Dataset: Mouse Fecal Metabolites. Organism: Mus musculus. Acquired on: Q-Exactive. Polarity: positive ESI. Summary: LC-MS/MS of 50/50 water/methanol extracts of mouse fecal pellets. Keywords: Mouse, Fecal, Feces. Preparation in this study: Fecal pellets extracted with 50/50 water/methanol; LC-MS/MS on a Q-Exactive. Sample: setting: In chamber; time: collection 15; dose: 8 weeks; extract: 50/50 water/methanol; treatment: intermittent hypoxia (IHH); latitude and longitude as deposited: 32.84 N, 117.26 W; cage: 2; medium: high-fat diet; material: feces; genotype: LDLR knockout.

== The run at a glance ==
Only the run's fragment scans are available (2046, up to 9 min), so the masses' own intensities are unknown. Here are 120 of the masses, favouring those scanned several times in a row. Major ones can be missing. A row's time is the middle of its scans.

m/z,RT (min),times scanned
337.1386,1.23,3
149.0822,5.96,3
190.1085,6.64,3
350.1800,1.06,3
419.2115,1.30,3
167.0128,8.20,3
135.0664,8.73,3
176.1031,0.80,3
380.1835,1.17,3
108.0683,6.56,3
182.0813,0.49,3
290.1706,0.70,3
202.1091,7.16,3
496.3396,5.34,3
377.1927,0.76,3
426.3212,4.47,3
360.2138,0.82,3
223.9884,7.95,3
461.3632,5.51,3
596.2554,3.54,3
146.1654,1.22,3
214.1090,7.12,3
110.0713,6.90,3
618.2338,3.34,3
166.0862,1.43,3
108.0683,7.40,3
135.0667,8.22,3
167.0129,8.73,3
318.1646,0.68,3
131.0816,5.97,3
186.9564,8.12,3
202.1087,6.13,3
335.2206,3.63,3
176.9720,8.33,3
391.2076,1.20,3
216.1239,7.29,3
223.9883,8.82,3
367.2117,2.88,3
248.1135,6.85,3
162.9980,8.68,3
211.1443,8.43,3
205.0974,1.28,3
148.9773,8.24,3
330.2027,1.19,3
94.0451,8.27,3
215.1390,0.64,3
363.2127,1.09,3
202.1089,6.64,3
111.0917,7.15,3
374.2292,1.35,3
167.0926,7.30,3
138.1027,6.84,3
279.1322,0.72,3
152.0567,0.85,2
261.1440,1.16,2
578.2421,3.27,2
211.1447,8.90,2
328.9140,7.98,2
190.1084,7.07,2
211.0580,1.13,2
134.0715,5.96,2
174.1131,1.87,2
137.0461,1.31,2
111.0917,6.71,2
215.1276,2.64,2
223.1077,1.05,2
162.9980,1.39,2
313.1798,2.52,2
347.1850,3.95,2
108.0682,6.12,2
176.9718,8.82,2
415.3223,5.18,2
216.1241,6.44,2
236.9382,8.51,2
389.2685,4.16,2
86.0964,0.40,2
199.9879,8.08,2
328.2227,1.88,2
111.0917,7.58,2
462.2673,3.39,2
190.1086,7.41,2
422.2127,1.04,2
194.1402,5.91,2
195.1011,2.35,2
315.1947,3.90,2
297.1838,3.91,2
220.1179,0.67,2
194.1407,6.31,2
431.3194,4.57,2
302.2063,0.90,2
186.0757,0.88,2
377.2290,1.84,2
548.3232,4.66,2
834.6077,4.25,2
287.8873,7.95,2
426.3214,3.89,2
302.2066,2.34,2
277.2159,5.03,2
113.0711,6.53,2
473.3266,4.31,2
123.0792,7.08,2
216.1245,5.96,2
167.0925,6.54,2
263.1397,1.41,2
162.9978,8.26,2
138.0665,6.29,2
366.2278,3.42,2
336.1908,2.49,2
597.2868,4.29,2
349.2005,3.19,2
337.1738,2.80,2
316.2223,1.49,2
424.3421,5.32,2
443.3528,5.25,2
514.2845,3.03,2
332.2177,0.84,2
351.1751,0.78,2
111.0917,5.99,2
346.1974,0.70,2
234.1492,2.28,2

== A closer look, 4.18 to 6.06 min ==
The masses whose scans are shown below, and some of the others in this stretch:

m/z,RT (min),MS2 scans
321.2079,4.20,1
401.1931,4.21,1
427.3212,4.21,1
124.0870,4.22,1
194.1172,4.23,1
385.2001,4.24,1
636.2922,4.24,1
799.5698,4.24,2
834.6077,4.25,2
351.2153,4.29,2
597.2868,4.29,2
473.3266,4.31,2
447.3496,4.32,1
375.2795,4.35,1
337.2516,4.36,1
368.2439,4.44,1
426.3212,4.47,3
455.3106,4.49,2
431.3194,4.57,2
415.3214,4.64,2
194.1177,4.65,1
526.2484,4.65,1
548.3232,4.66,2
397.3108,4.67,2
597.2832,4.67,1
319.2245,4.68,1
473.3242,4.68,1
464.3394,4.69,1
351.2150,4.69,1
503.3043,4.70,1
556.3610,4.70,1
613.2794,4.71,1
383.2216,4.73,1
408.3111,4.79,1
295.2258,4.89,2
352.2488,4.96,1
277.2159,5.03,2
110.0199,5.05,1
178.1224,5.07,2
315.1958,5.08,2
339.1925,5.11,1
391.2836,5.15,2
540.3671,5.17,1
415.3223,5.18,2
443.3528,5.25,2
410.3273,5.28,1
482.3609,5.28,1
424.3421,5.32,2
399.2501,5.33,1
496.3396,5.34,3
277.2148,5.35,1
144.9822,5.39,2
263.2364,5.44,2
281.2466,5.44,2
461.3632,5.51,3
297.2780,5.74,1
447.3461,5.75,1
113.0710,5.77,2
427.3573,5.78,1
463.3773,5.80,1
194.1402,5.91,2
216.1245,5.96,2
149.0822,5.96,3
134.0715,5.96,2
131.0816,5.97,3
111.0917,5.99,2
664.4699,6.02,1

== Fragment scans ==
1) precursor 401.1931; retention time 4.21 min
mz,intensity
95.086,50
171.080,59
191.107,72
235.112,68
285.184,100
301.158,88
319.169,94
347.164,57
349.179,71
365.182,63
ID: Ion formula probably C21H30NaO6+. Another ion of the same compound would help confirm this. Confidence 0.84.
Fragment ions:
- 95.086 C7H11+
- 171.080 C12H11O+
- 191.107 C12H15O2+

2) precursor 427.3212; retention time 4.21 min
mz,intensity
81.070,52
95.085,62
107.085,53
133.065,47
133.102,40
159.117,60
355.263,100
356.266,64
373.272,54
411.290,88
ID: Fragments with one fitting formula: 159.117 C12H15+, 133.102 C10H13+, 107.085 C8H11+, 95.085 C7H11+, 81.070 C6H9+. No confident formula. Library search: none.

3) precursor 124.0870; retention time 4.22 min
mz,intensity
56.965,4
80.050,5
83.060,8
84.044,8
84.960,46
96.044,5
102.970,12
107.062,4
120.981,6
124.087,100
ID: Ion formula probably C6H10N3+. This spectrum alone may not be enough to confirm it.

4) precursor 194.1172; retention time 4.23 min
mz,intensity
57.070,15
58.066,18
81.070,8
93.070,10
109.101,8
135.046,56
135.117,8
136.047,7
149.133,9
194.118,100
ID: C11H16NO2+; most likely C11H16NO2 as [M]+. No structure assigned. Confidence 0.77.
Fragment ions:
- 57.070 C4H9+ loss of C7H7NO2
- 58.066 C3H8N+ loss of C8H8O2
- 81.070 C6H9+ loss of C5H7NO2
- 93.070 C7H9+ loss of C4H7NO2
- 109.101 C8H13+ loss of C3H3NO2
- 135.117 C10H15+ loss of CHNO2
- 194.118 C11H16NO2+ precursor
Chance of each structure for C11H16NO2 [M]+:
- (4-carboxyphenyl)methyl-trimethylazanium, C[N+](C)(C)Cc1ccc(C(=O)O)cc1: 0.46
- not listed: 0.54

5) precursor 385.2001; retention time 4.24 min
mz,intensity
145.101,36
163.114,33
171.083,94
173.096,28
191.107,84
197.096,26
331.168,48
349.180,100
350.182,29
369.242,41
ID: Ion formula probably C23H29O5+. Confidence 0.90.
Fragment ions:
- 145.101 C11H13+
- 173.096 C12H13O+
- 191.107 C12H15O2+ loss of C11H14O3
- 197.096 C14H13O+ loss of C9H16O4
- 331.168 C23H23O2+ loss of 3 H2O
- 349.180 C23H25O3+ loss of 2 H2O

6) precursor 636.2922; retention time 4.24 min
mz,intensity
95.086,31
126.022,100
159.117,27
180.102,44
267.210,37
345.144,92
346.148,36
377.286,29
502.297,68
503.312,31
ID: Fragments with one fitting formula: 159.117 C12H15+, 95.086 C7H11+. No confident formula. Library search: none.

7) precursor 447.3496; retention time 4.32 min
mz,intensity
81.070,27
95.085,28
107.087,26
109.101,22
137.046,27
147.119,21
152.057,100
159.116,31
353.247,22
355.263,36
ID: Ion formula probably C28H47O4+. This scan alone may not settle the call. Some main peaks are unassigned, so the spectrum may be mixed.

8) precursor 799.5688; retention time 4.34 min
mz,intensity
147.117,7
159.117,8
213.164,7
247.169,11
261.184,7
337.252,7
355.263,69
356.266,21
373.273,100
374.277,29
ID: Ion formula probably C48H79O9+. Another ion of the same compound would help confirm this. Confidence 0.83.
Fragment ions:
- 147.117 C11H15+
- 159.117 C12H15+
- 213.164 C16H21+
- 247.169 C16H23O2+
- 261.184 C17H25O2+
- 337.252 C24H33O+
- 355.263 C24H35O2+
- 373.273 C24H37O3+

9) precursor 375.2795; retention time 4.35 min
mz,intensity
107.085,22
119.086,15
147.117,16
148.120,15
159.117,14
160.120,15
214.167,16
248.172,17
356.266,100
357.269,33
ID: Fragments with one fitting formula: 159.117 C12H15+, 147.117 C11H15+, 119.086 C9H11+, 107.085 C8H11+. No confident formula. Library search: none.

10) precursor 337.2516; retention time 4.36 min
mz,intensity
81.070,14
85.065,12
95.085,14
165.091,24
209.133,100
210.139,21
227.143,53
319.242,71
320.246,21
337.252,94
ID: Ion formula probably C24H33O+. Possibly formed in the source. Confidence 0.84.
Fragment ions:
- 81.070 C6H9+
- 85.065 C5H9O+
- 95.085 C7H11+
- 209.133 C16H17+ loss of C8H16O
- 210.139 C16H18+•
- 227.143 C16H19O+ loss of C8H14
- 319.242 C24H31+ loss of H2O
- 337.252 C24H33O+ precursor

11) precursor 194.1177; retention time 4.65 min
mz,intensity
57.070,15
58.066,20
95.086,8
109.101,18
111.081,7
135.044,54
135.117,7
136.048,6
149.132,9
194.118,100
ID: C11H16NO2+; most likely C11H16NO2 as [M]+. No structure assigned. Confidence 0.79.
Fragment ions:
- 57.070 C4H9+ loss of C7H7NO2
- 58.066 C3H8N+ loss of C8H8O2
- 95.086 C7H11+ loss of C4H5NO2
- 109.101 C8H13+ loss of C3H3NO2
- 111.081 C7H11O+ loss of C4H5NO
- 135.044 C8H7O2+ loss of C3H9N
- 135.117 C10H15+ loss of CHNO2
- 194.118 C11H16NO2+ precursor
Chance of each structure for C11H16NO2 [M]+:
- (4-carboxyphenyl)methyl-trimethylazanium, C[N+](C)(C)Cc1ccc(C(=O)O)cc1: 0.46
- not listed: 0.54

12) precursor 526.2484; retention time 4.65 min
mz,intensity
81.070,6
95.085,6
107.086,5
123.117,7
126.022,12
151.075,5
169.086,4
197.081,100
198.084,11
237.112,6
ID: Fragments with one fitting formula: 123.117 C9H15+, 107.086 C8H11+, 95.085 C7H11+, 81.070 C6H9+. No confident formula. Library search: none.

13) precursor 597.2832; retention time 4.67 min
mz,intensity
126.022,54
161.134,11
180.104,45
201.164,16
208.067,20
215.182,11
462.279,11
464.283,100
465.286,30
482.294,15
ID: [M+NH4]+ of C26H45NO9S2; probably Taurochenodeoxycholic acid 3-sulfate, CC(CCC(=O)NCCS(=O)(=O)O)C1CCC2C3C(O)CC4CC(OS(=O)(=O)O)CCC4(C)C3CCC12C or a near isomer. Confidence 0.87. Likely class: Steroids and steroid derivatives.
Fragment ions:
- 126.022 C2H8NO3S+
- 180.104 C7H18NO2S+
- 201.164 C15H21+
- 208.067 C10H12N2OS+•
- 215.182 C13H27S+
- 482.294 C23H48NO5S2+ loss of C3HNO4
Chance of each structure for C26H45NO9S2 [M+NH4]+:
- Taurochenodeoxycholic acid 3-sulfate, CC(CCC(=O)NCCS(=O)(=O)O)C1CCC2C3C(O)CC4CC(OS(=O)(=O)O)CCC4(C)C3CCC12C: 0.37
- Taurochenodeoxycholic acid 7-sulfate, CC(CCC(=O)NCCS(=O)(=O)O)C1CCC2C3C(OS(=O)(=O)O)CC4CC(O)CCC4(C)C3CCC12C: 0.12
- taurodeoxycholic acid 3-sulfate, CC(CCC(=O)NCCS(=O)(=O)O)C1CCC2C3CCC4CC(OS(=O)(=O)O)CCC4(C)C3CC(O)C12C: 0.09
- not listed: 0.42

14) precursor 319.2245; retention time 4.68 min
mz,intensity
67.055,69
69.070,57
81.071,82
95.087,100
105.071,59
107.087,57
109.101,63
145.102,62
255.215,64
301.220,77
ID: Fragments with one fitting formula: 109.101 C8H13+, 107.087 C8H11+, 95.087 C7H11+, 81.071 C6H9+, 69.070 C5H9+, 67.055 C5H7+. No confident formula. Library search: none.

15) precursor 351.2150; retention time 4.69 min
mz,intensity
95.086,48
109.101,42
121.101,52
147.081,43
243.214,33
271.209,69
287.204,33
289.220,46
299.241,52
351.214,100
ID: Composition C20H31O5+; not identified further. This scan alone may not settle the call. Some main peaks are unassigned, so the spectrum may be mixed.

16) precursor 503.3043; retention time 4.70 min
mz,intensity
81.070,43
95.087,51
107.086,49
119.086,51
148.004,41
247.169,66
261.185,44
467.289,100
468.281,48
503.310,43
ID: Fragments with one fitting formula: 119.086 C9H11+, 107.086 C8H11+, 95.087 C7H11+, 81.070 C6H9+. No confident formula. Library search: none.

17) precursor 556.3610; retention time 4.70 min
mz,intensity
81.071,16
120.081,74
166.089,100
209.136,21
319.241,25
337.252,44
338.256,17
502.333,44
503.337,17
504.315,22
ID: Likely Phe-CA, CC(CCC(=O)NC(Cc1ccccc1)C(=O)O)C1CCC2C3C(O)CC4CC(O)CCC4(C)C3CC(O)C12C (C33H49NO6, [M+H]+). Confidence 0.79. Likely class: Steroids and steroid derivatives.
Fragment ions:
- 81.071 C6H9+
- 120.081 C8H10N+ phenylalanine immonium
- 319.241 C24H31+
- 337.252 C24H33O+
- 502.333 C33H44NO3+ loss of 3 H2O
Chance of each structure for C33H49NO6 [M+H]+:
- Phe-CA, CC(CCC(=O)NC(Cc1ccccc1)C(=O)O)C1CCC2C3C(O)CC4CC(O)CCC4(C)C3CC(O)C12C: 0.79
- not listed: 0.21

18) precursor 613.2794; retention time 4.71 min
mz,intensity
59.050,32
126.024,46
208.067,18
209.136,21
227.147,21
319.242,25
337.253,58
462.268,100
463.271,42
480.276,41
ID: Tentatively 3-Sulfocholyltaurine, CC(CCC(=O)NCCS(=O)(=O)O)C1CCC2C3C(O)CC4CC(OS(=O)(=O)O)CCC4(C)C3CC(O)C12C or a related isomer (C26H45NO10S2, [M+NH4]+). Confidence 0.52. Likely class: Steroids and steroid derivatives.
Fragment ions:
- 59.050 C3H7O+
- 126.024 C5H6N2S+•
- 208.067 C10H12N2OS+•
- 209.136 C13H21S+
- 227.147 C13H23OS+
Chance of each structure for C26H45NO10S2 [M+NH4]+:
- 3-Sulfocholyltaurine, CC(CCC(=O)NCCS(=O)(=O)O)C1CCC2C3C(O)CC4CC(OS(=O)(=O)O)CCC4(C)C3CC(O)C12C: 0.27
- CC(CCC(=O)NCCS(=O)(=O)O)C1CCC2C3C(OS(=O)(=O)O)CC4CC(O)CCC4(C)C3CC(O)C12C: 0.14
- CC(CCC(=O)NCCS(=O)(=O)O)C1CCC2C3C(O)CC4CC(O)CCC4(C)C3CC(OS(=O)(=O)O)C12C (in silico): 0.03
- not listed: 0.56

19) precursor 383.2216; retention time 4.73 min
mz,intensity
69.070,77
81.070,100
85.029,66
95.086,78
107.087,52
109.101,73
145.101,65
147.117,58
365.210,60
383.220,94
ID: Tentatively Iloprost, CC#CCC(C)C(O)C=CC1C(O)CC2CC(=CCCCC(=O)O)CC21 or a related isomer (C22H32O4, [M+Na]+). This scan alone may not settle the call. Confidence 0.54.
Fragment ions:
- 69.070 C5H9+
- 81.070 C6H9+
- 85.029 C4H5O2+
- 95.086 C7H11+
- 107.087 C8H11+
- 109.101 C8H13+
- 145.101 C11H13+
- 147.117 C11H15+
- 365.210 C22H30NaO3+ loss of H2O
- 383.220 C22H32NaO4+ precursor
Chance of each structure for C22H32O4 [M+Na]+:
- Iloprost, CC#CCC(C)C(O)C=CC1C(O)CC2CC(=CCCCC(=O)O)CC21: 0.36
- CC12CCC(O)CC1=CCC1C2CCC2(C)C1CCC2(O)C=CC(=O)O: 0.10
- CC1(O)C(=O)OC2CC3C4CC=C5CC(O)CCC5(C)C4CCC3(C)C21: 0.03
- not listed: 0.51

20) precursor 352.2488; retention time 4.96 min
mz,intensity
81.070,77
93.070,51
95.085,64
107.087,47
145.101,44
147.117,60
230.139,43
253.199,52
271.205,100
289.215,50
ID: Composition C20H34NO4+; not identified further. Confidence 0.97.
Fragment ions:
- 81.070 C6H9+
- 93.070 C7H9+
- 95.085 C7H11+
- 107.087 C8H11+
- 145.101 C11H13+
- 147.117 C11H15+
- 230.139 C11H20NO4+ loss of C9H14
- 271.205 C19H27O+
- 289.215 C19H29O2+ loss of CH5NO2

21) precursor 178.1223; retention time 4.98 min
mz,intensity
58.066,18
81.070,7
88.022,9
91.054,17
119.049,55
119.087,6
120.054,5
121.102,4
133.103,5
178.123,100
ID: Composition C11H16NO+; not identified further. Confidence 1.00.
Fragment ions:
- 58.066 C3H8N+ loss of C8H8O
- 81.070 C6H9+ loss of C5H7NO
- 91.054 C7H7+ loss of C4H9NO
- 119.049 C8H7O+ loss of C3H9N
- 178.123 C11H16NO+ precursor
Chance of each structure for C11H16NO [M]+:
- (3-formylphenyl)methyl-trimethylazanium, C[N+](C)(C)Cc1cccc(C=O)c1: 0.27
- (2-formylphenyl)methyl-trimethylazanium, C[N+](C)(C)Cc1ccccc1C=O: 0.27
- trimethyl(phenacyl)azanium, C[N+](C)(C)CC(=O)c1ccccc1: 0.16
- (4-formylphenyl)methyl-trimethylazanium, C[N+](C)(C)Cc1ccc(C=O)cc1: 0.04
- not listed: 0.26

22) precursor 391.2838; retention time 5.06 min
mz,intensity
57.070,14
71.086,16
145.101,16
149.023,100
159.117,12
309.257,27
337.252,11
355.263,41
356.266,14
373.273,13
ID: Composition C24H39O4+; not identified further. Confidence 1.00. Likely class: Steroids and steroid derivatives.
Fragment ions:
- 57.070 C4H9+
- 71.086 C5H11+
- 145.101 C11H13+
- 149.023 C8H5O3+
- 159.117 C12H15+
- 309.257 C23H33+
- 337.252 C24H33O+ loss of 3 H2O
- 355.263 C24H35O2+ loss of 2 H2O
- 373.273 C24H37O3+ loss of H2O

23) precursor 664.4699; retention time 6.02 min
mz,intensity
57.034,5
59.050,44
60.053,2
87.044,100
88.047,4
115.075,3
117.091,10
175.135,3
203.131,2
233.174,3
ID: Fragments with one fitting formula: 87.044 C4H7O2+, 59.050 C3H7O+. Candidate ion formulas, none certain: C38H67NO6P+ 0.28. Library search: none.

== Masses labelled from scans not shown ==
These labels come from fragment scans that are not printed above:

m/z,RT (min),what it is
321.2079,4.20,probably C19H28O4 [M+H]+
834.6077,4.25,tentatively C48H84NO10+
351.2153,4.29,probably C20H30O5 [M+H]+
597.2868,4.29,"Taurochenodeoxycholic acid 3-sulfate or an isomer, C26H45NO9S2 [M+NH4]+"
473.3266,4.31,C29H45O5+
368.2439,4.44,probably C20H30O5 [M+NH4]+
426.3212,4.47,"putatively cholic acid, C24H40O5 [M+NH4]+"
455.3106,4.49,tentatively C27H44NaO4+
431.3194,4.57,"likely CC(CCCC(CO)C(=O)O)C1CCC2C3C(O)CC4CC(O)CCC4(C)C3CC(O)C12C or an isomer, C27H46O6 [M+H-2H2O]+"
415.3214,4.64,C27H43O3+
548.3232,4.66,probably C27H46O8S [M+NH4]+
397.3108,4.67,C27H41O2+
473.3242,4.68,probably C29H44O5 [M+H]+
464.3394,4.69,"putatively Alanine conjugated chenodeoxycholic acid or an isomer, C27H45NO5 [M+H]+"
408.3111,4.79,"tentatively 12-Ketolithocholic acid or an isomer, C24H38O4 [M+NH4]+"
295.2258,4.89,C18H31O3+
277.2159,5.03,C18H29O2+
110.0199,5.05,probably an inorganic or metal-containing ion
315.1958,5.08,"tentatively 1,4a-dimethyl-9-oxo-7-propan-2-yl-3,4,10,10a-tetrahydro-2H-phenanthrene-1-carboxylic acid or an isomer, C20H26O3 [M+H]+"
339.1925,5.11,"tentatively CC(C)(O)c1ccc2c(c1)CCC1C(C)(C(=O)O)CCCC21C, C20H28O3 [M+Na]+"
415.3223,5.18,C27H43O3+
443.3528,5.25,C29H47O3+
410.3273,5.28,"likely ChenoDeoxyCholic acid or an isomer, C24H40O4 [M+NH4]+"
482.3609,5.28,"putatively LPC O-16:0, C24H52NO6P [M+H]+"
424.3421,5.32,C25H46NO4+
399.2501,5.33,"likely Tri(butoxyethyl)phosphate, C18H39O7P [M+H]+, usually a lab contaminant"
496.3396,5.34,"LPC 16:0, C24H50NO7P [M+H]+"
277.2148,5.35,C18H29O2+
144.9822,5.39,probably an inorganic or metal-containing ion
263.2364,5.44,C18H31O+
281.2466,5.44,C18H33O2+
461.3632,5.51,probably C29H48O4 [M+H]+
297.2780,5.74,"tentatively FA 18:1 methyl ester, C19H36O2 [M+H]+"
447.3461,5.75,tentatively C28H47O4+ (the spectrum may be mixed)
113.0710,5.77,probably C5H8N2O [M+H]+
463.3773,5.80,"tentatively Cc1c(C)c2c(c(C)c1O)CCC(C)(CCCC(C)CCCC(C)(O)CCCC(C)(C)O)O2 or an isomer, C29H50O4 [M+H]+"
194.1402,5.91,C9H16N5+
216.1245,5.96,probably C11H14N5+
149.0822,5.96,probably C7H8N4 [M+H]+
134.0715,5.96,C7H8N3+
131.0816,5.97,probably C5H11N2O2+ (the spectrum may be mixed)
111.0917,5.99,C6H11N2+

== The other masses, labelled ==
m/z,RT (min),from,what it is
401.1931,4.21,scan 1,tentatively C21H30NaO6+
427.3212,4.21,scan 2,unlabelled
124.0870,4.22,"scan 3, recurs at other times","tentatively C6H10N3+ (perhaps background, or a peak's tail)"
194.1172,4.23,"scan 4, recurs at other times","probably C11H16NO2 [M]+ (perhaps background, or a peak's tail)"
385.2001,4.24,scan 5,tentatively C23H29O5+
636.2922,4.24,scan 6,unlabelled
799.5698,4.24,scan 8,tentatively C48H79O9+
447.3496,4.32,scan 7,tentatively C28H47O4+ (the spectrum may be mixed)
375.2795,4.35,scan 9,unlabelled
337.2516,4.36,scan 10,tentatively C24H33O+
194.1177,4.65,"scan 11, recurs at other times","probably C11H16NO2 [M]+ (perhaps background, or a peak's tail)"
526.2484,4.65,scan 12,unlabelled
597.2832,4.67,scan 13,"likely Taurochenodeoxycholic acid 3-sulfate or an isomer, C26H45NO9S2 [M+NH4]+"
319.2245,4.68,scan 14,unlabelled
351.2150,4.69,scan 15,probably C20H31O5+ (the spectrum may be mixed)
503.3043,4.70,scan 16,unlabelled
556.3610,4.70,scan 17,"likely Phe-CA, C33H49NO6 [M+H]+"
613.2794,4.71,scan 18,"tentatively 3-Sulfocholyltaurine or an isomer, C26H45NO10S2 [M+NH4]+"
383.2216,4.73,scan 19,"tentatively Iloprost or an isomer, C22H32O4 [M+Na]+"
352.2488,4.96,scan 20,C20H34NO4+
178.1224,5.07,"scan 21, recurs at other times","C11H16NO+ (perhaps background, or a peak's tail)"
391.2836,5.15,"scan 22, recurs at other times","C24H39O4+ (perhaps background, or a peak's tail)"
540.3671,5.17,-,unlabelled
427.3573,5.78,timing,probably [M+H-2H2O]+ of the molecule that gives 463.3773 (C29H50O4)
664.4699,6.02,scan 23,unlabelled

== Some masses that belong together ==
- At 5.80 min, 2 masses probably come from one molecule, tentatively Cc1c(C)c2c(c(C)c1O)CCC(C)(CCCC(C)CCCC(C)(O)CCCC(C)(C)O)O2 or an isomer (C29H50O4): 463.3773 [M+H]+ and 427.3573 [M+H-2H2O]+.